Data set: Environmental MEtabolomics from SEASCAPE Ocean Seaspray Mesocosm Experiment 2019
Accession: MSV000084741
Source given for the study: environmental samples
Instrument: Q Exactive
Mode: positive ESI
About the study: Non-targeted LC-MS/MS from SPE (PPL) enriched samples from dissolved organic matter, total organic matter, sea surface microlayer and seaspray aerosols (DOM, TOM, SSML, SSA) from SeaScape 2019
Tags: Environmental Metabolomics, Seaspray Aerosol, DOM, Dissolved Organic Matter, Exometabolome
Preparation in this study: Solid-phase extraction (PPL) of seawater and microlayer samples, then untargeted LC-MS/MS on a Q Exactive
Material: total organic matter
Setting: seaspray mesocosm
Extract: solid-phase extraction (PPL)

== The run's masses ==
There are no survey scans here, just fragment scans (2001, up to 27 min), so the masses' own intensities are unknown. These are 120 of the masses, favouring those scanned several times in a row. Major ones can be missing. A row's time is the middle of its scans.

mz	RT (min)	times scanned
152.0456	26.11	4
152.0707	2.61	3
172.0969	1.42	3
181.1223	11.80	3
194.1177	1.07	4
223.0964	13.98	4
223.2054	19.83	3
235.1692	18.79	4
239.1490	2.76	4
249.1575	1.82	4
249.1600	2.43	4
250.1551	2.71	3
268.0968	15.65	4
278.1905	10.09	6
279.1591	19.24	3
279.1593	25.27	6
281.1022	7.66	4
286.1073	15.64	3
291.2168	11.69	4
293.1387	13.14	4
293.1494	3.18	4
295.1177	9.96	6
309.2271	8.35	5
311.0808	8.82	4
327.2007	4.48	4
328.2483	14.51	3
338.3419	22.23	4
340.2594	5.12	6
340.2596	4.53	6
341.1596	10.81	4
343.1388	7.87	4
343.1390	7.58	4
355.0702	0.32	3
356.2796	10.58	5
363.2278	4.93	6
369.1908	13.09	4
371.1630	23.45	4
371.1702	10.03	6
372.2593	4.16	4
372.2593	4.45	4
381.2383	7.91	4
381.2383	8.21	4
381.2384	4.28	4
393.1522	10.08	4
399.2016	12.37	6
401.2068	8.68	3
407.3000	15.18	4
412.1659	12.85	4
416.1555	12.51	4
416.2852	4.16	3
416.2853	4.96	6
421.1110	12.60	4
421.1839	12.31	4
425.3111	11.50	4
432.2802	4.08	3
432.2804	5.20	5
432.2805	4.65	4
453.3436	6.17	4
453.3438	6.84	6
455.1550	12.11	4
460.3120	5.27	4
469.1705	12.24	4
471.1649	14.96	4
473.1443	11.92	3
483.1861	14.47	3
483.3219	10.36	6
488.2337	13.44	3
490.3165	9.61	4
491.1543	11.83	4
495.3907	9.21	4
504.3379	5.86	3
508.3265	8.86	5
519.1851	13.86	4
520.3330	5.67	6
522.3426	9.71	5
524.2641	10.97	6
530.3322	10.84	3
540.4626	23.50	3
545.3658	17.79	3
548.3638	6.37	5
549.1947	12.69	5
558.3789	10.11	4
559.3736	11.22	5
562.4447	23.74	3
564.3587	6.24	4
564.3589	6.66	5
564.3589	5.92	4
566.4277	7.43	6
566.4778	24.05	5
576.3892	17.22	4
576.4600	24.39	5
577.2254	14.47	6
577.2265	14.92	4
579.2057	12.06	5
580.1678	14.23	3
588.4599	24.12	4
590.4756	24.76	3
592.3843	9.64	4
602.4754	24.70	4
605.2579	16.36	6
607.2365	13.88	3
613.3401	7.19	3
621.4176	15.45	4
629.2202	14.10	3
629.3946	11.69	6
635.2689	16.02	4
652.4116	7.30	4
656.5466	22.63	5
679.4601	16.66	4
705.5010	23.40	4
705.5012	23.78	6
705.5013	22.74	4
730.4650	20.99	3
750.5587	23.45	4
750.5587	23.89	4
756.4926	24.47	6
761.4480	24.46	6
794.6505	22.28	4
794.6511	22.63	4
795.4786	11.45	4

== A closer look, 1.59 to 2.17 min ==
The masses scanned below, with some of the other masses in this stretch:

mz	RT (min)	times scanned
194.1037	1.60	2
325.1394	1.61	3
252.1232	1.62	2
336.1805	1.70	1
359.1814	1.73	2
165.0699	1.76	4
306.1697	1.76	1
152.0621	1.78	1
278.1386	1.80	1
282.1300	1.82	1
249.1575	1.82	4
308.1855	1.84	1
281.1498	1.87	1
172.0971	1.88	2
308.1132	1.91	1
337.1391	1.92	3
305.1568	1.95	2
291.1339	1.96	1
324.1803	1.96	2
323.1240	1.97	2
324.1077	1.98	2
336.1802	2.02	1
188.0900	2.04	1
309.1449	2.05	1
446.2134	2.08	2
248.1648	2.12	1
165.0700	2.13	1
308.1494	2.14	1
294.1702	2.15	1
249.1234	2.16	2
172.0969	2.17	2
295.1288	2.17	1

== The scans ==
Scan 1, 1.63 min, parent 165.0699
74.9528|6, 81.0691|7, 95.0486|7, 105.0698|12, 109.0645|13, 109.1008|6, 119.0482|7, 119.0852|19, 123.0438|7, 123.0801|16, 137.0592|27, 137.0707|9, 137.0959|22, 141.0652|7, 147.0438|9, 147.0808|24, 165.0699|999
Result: No annotation.

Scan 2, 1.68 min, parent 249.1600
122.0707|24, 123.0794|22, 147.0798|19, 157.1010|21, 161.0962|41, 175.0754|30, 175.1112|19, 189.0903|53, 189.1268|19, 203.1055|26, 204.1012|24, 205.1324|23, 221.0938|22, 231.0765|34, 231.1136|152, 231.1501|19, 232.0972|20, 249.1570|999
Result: Neutral losses: H2O to 231.1501, C2H7N to 204.1012. Fragments with one fitting formula: 157.1010 C12H13+.

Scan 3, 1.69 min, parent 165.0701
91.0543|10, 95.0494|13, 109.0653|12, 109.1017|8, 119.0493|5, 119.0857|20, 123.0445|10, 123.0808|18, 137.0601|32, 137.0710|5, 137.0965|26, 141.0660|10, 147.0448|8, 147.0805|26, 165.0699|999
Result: No annotation.

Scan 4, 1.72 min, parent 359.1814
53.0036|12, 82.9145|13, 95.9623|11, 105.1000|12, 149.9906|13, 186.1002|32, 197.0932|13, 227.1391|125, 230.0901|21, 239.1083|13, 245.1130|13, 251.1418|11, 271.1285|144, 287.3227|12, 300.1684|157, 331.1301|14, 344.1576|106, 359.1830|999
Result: Neutral losses: C5H8O4 to 227.1391. Likely formula C16H26N2O7 ([M+H]+, ion C16H27N2O7+).

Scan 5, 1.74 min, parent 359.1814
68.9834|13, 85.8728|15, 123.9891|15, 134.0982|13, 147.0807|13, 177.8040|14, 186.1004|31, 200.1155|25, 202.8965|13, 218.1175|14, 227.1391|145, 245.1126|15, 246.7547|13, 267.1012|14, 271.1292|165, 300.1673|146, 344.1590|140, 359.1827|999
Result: Neutral losses: C5H8O4 to 227.1391. Assigned product ions: 271.1292 C12H19N2O5+, 227.1391 C11H19N2O3+. Likely formula C16H26N2O7 ([M+H]+, ion C16H27N2O7+).

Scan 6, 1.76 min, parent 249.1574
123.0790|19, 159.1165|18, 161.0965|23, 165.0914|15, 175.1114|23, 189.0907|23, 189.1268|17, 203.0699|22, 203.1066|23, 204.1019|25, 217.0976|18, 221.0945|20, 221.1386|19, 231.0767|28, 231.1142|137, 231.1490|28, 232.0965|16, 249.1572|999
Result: Ion formula C12H22N2NaO2+; adduct and structure open. This ion alone may not settle the call.

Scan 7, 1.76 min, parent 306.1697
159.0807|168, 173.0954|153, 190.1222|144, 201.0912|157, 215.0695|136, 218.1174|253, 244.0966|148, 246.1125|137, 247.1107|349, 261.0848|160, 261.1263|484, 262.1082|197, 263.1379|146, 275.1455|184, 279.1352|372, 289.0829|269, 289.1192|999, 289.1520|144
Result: Fragment formulas: 262.1082 C14H16NO4+, 244.0966 C14H14NO3+, 218.1174 C13H16NO2+, 201.0912 C13H13O2+, 173.0954 C12H13O+, 159.0807 C11H11O+. Ion formula probably C17H24NO4+. Some main peaks are unassigned, so the spectrum may be mixed.

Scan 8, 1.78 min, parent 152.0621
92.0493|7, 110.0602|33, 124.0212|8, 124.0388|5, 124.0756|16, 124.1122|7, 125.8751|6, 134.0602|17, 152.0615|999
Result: No confident match or formula.

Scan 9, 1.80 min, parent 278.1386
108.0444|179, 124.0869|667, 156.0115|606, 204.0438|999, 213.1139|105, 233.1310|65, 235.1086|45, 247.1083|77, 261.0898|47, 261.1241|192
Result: Ion formula probably C15H20NO4+. This spectrum alone may not be enough to confirm it. Some main peaks are unassigned, so the spectrum may be mixed.

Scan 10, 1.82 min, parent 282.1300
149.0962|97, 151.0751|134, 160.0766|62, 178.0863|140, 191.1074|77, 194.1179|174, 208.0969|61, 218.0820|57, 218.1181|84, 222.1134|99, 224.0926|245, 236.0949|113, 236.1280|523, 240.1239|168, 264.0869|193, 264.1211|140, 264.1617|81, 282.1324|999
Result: No annotation.

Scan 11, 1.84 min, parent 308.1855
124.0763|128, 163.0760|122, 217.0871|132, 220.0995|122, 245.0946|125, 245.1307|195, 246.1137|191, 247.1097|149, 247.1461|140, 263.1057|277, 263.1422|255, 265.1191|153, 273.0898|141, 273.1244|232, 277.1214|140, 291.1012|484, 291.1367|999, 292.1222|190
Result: Likely metal adduct ion.

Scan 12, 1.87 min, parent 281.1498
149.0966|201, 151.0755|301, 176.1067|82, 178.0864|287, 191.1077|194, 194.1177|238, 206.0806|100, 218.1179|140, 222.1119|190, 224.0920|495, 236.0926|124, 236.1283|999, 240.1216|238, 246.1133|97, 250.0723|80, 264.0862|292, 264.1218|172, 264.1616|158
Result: Neutral losses: CH3NO to 236.1283, C2H7N to 236.0926. Ion formula probably C14H21N2O4+. This spectrum alone may not be enough to confirm it.

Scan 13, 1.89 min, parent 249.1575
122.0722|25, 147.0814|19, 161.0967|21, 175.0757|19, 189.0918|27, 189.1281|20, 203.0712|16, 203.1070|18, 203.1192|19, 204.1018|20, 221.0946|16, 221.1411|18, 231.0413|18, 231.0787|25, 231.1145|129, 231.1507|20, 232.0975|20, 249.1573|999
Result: Ion formula C12H22N2NaO2+; adduct and structure open. This ion alone may not settle the call.

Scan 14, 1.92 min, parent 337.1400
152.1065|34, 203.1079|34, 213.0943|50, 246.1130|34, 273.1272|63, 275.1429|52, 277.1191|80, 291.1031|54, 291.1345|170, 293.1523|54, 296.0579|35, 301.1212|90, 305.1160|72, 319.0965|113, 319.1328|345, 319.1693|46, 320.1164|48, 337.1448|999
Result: Neutral losses: CH2O2 to 291.1345, C2H4O2 to 277.1191. Fragments with one fitting formula: 152.1065 C9H14NO+.

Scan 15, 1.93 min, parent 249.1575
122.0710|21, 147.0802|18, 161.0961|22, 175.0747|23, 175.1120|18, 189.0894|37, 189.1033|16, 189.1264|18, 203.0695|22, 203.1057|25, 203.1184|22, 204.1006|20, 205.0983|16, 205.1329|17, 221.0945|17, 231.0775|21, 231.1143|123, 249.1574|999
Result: Neutral losses: C2H7N to 204.1006. Ion formula C12H22N2NaO2+; adduct and structure open. This ion alone may not settle the call.

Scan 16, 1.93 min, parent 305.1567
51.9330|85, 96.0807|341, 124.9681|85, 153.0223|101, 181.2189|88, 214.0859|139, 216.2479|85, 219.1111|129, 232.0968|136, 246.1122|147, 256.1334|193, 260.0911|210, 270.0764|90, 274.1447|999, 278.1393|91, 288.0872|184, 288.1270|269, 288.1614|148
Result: Ion formula C12H26NaO7+; adduct and structure open. This ion alone may not settle the call. Some main peaks are unassigned, so the spectrum may be mixed.

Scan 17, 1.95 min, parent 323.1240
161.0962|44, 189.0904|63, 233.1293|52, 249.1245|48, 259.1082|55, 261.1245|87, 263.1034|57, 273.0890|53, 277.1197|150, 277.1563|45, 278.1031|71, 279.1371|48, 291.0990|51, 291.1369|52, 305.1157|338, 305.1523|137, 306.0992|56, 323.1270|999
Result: Neutral losses: CH3NO to 278.1031, CH2O2 to 277.1197, C2H4O2 to 263.1034, CH2O2 + H2O to 259.1082.

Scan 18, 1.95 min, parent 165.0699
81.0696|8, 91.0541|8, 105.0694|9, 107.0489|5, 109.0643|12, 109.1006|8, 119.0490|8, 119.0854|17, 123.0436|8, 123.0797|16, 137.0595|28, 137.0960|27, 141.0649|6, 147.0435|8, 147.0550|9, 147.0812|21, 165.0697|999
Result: No confident match or formula.

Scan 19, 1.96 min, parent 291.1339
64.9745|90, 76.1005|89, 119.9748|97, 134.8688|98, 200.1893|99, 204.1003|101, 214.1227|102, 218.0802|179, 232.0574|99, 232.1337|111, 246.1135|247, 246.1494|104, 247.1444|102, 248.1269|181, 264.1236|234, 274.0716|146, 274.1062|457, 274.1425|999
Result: Neutral losses: NH3 to 274.1062, HCN to 264.1236, CO2 to 247.1444, CH3NO to 246.1135. Fragment formulas: 264.1236 C14H18NO4+, 247.1444 C14H19N2O2+, 232.1337 C14H18NO2+, 218.0802 C12H12NO3+, 214.1227 C14H16NO+. Likely formula C15H18N2O4 ([M+H]+, ion C15H19N2O4+).

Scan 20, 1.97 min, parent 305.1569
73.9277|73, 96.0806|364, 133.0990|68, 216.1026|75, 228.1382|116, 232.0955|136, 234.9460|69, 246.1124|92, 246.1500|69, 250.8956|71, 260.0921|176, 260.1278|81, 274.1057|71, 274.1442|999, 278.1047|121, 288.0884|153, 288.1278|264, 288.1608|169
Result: Ion formula C12H26NaO7+; adduct and structure open. This ion alone may not settle the call. Some main peaks are unassigned, so the spectrum may be mixed.

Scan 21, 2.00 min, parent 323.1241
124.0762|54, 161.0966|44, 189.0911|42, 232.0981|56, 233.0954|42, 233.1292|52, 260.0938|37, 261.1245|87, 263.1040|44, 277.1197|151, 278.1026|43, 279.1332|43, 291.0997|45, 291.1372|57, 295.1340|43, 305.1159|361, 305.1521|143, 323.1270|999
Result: Neutral losses: CO2 to 279.1332, CH3NO to 278.1026, CH2O2 to 277.1197, C2H4O2 to 263.1040. Fragments with one fitting formula: 124.0762 C7H10NO+.

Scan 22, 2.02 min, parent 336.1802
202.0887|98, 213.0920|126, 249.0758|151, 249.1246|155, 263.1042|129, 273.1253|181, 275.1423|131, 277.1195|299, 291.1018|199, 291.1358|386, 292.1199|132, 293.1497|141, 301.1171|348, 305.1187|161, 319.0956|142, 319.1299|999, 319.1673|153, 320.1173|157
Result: Ion formula probably C18H26NO5+. This spectrum alone may not be enough to confirm it. Some main peaks are unassigned, so the spectrum may be mixed.

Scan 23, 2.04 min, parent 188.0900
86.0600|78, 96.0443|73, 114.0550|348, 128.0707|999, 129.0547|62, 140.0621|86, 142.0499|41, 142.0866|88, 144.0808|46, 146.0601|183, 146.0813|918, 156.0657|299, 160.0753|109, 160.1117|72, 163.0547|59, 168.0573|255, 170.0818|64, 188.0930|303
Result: Fragment formulas: 156.0657 C7H10NO3+, 146.0813 C6H12NO3+, 128.0707 C6H10NO2+, 114.0550 C5H8NO2+. Likely formula C8H13NO4 ([M+H]+, ion C8H14NO4+).

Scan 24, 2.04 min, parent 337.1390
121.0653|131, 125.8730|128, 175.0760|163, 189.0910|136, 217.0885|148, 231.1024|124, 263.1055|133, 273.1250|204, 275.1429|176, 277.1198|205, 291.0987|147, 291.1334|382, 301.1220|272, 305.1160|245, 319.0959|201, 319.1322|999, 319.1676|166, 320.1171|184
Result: Neutral losses: CH2O2 to 291.1334.

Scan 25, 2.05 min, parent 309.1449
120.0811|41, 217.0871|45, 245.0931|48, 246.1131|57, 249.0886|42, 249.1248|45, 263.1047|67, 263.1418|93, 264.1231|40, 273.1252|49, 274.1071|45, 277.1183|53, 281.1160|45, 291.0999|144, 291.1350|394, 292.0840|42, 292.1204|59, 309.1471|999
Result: Neutral losses: H2O to 291.1350, CH4O to 277.1183, H2O + NH3 to 274.1071, C2H4O2 to 249.1248. Fragments with one fitting formula: 120.0811 C8H10N+.

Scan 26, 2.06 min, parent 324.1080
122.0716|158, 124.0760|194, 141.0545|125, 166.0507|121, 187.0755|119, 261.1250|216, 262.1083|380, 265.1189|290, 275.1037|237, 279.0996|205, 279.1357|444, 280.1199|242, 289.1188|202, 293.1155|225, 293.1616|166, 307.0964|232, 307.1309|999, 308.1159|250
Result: Fragments with one fitting formula: 141.0545 C7H9O3+, 124.0760 C7H10NO+, 122.0716 C6H8N3+.

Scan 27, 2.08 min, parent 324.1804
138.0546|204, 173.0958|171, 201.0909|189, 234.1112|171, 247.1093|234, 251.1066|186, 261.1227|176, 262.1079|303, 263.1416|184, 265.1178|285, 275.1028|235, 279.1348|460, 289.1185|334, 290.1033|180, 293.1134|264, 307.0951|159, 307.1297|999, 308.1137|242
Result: Assigned ions: 262.1079 C14H16NO4+, 173.0958 C12H13O+, 138.0546 C7H8NO2+. Ion formula probably C17H26NO5+. Some main peaks are unassigned, so the spectrum may be mixed.

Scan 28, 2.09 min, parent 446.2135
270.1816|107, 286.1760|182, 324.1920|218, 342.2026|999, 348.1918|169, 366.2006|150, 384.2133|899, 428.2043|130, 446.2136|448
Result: Neutral losses: C6H8O6 to 270.1816. Candidate ion formulas, none certain: C19H32N3O9+, score 0.65. The first would be C19H31N3O9 as [M+H]+. If C19H32N3O9+: peaks explained: 384.2133 C18H30N3O6+, 348.1918 C18H26N3O4+, 342.2026 C16H28N3O5+, 324.1920 C16H26N3O4+, 286.1760 C13H24N3O4+, 270.1816 C13H24N3O3+.

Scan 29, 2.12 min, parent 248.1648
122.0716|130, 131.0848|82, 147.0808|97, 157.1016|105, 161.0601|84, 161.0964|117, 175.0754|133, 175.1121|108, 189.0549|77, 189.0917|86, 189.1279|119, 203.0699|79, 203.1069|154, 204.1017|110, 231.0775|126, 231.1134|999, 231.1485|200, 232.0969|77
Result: Neutral losses: C2H7N to 203.1069, C3H9NO2 to 157.1016. Fragments with one fitting formula: 157.1016 C12H13+.

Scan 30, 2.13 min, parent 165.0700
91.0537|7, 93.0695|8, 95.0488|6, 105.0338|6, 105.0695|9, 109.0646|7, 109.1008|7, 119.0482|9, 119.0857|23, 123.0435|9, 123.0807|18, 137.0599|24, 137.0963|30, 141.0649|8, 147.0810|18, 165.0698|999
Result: No annotation.

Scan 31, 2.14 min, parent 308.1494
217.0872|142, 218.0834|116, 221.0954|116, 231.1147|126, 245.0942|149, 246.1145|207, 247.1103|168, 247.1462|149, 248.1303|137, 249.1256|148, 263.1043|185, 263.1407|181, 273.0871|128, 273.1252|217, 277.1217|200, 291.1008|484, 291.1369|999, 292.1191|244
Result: Probably not a sample metabolite as such: calcium adduct ion, CaC11H25N4O2Na+.

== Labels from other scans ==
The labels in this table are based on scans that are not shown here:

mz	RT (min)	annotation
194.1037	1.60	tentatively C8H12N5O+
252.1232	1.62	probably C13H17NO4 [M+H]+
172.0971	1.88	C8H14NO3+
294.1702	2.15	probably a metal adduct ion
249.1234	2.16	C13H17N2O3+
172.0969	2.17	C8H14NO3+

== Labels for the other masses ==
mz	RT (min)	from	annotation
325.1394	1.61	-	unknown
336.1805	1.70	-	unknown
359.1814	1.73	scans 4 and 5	probably C16H26N2O7 [M+H]+
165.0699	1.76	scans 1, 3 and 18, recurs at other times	unknown (perhaps background, or a peak's tail)
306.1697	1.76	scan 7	tentatively C17H24NO4+ (the spectrum may be mixed)
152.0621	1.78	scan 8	unknown
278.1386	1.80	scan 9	tentatively C15H20NO4+ (the spectrum may be mixed)
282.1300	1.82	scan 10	unknown
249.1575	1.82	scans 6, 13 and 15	probably C12H22N2NaO2+
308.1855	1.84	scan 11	probably a metal adduct ion
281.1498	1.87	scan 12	tentatively C14H21N2O4+
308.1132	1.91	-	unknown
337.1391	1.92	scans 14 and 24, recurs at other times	unknown (perhaps background, or a peak's tail)
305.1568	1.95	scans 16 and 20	probably C12H26NaO7+ (the spectrum may be mixed)
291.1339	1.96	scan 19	probably C15H18N2O4 [M+H]+
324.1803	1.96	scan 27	tentatively C17H26NO5+ (the spectrum may be mixed)
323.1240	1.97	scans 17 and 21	unknown
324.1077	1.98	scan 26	unknown
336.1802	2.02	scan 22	tentatively C18H26NO5+ (the spectrum may be mixed)
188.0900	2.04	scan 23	probably C8H13NO4 [M+H]+
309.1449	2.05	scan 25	unknown
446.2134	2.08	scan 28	unknown
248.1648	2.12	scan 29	unknown
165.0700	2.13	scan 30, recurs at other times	unknown (perhaps background, or a peak's tail)
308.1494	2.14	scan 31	probably a calcium adduct ion
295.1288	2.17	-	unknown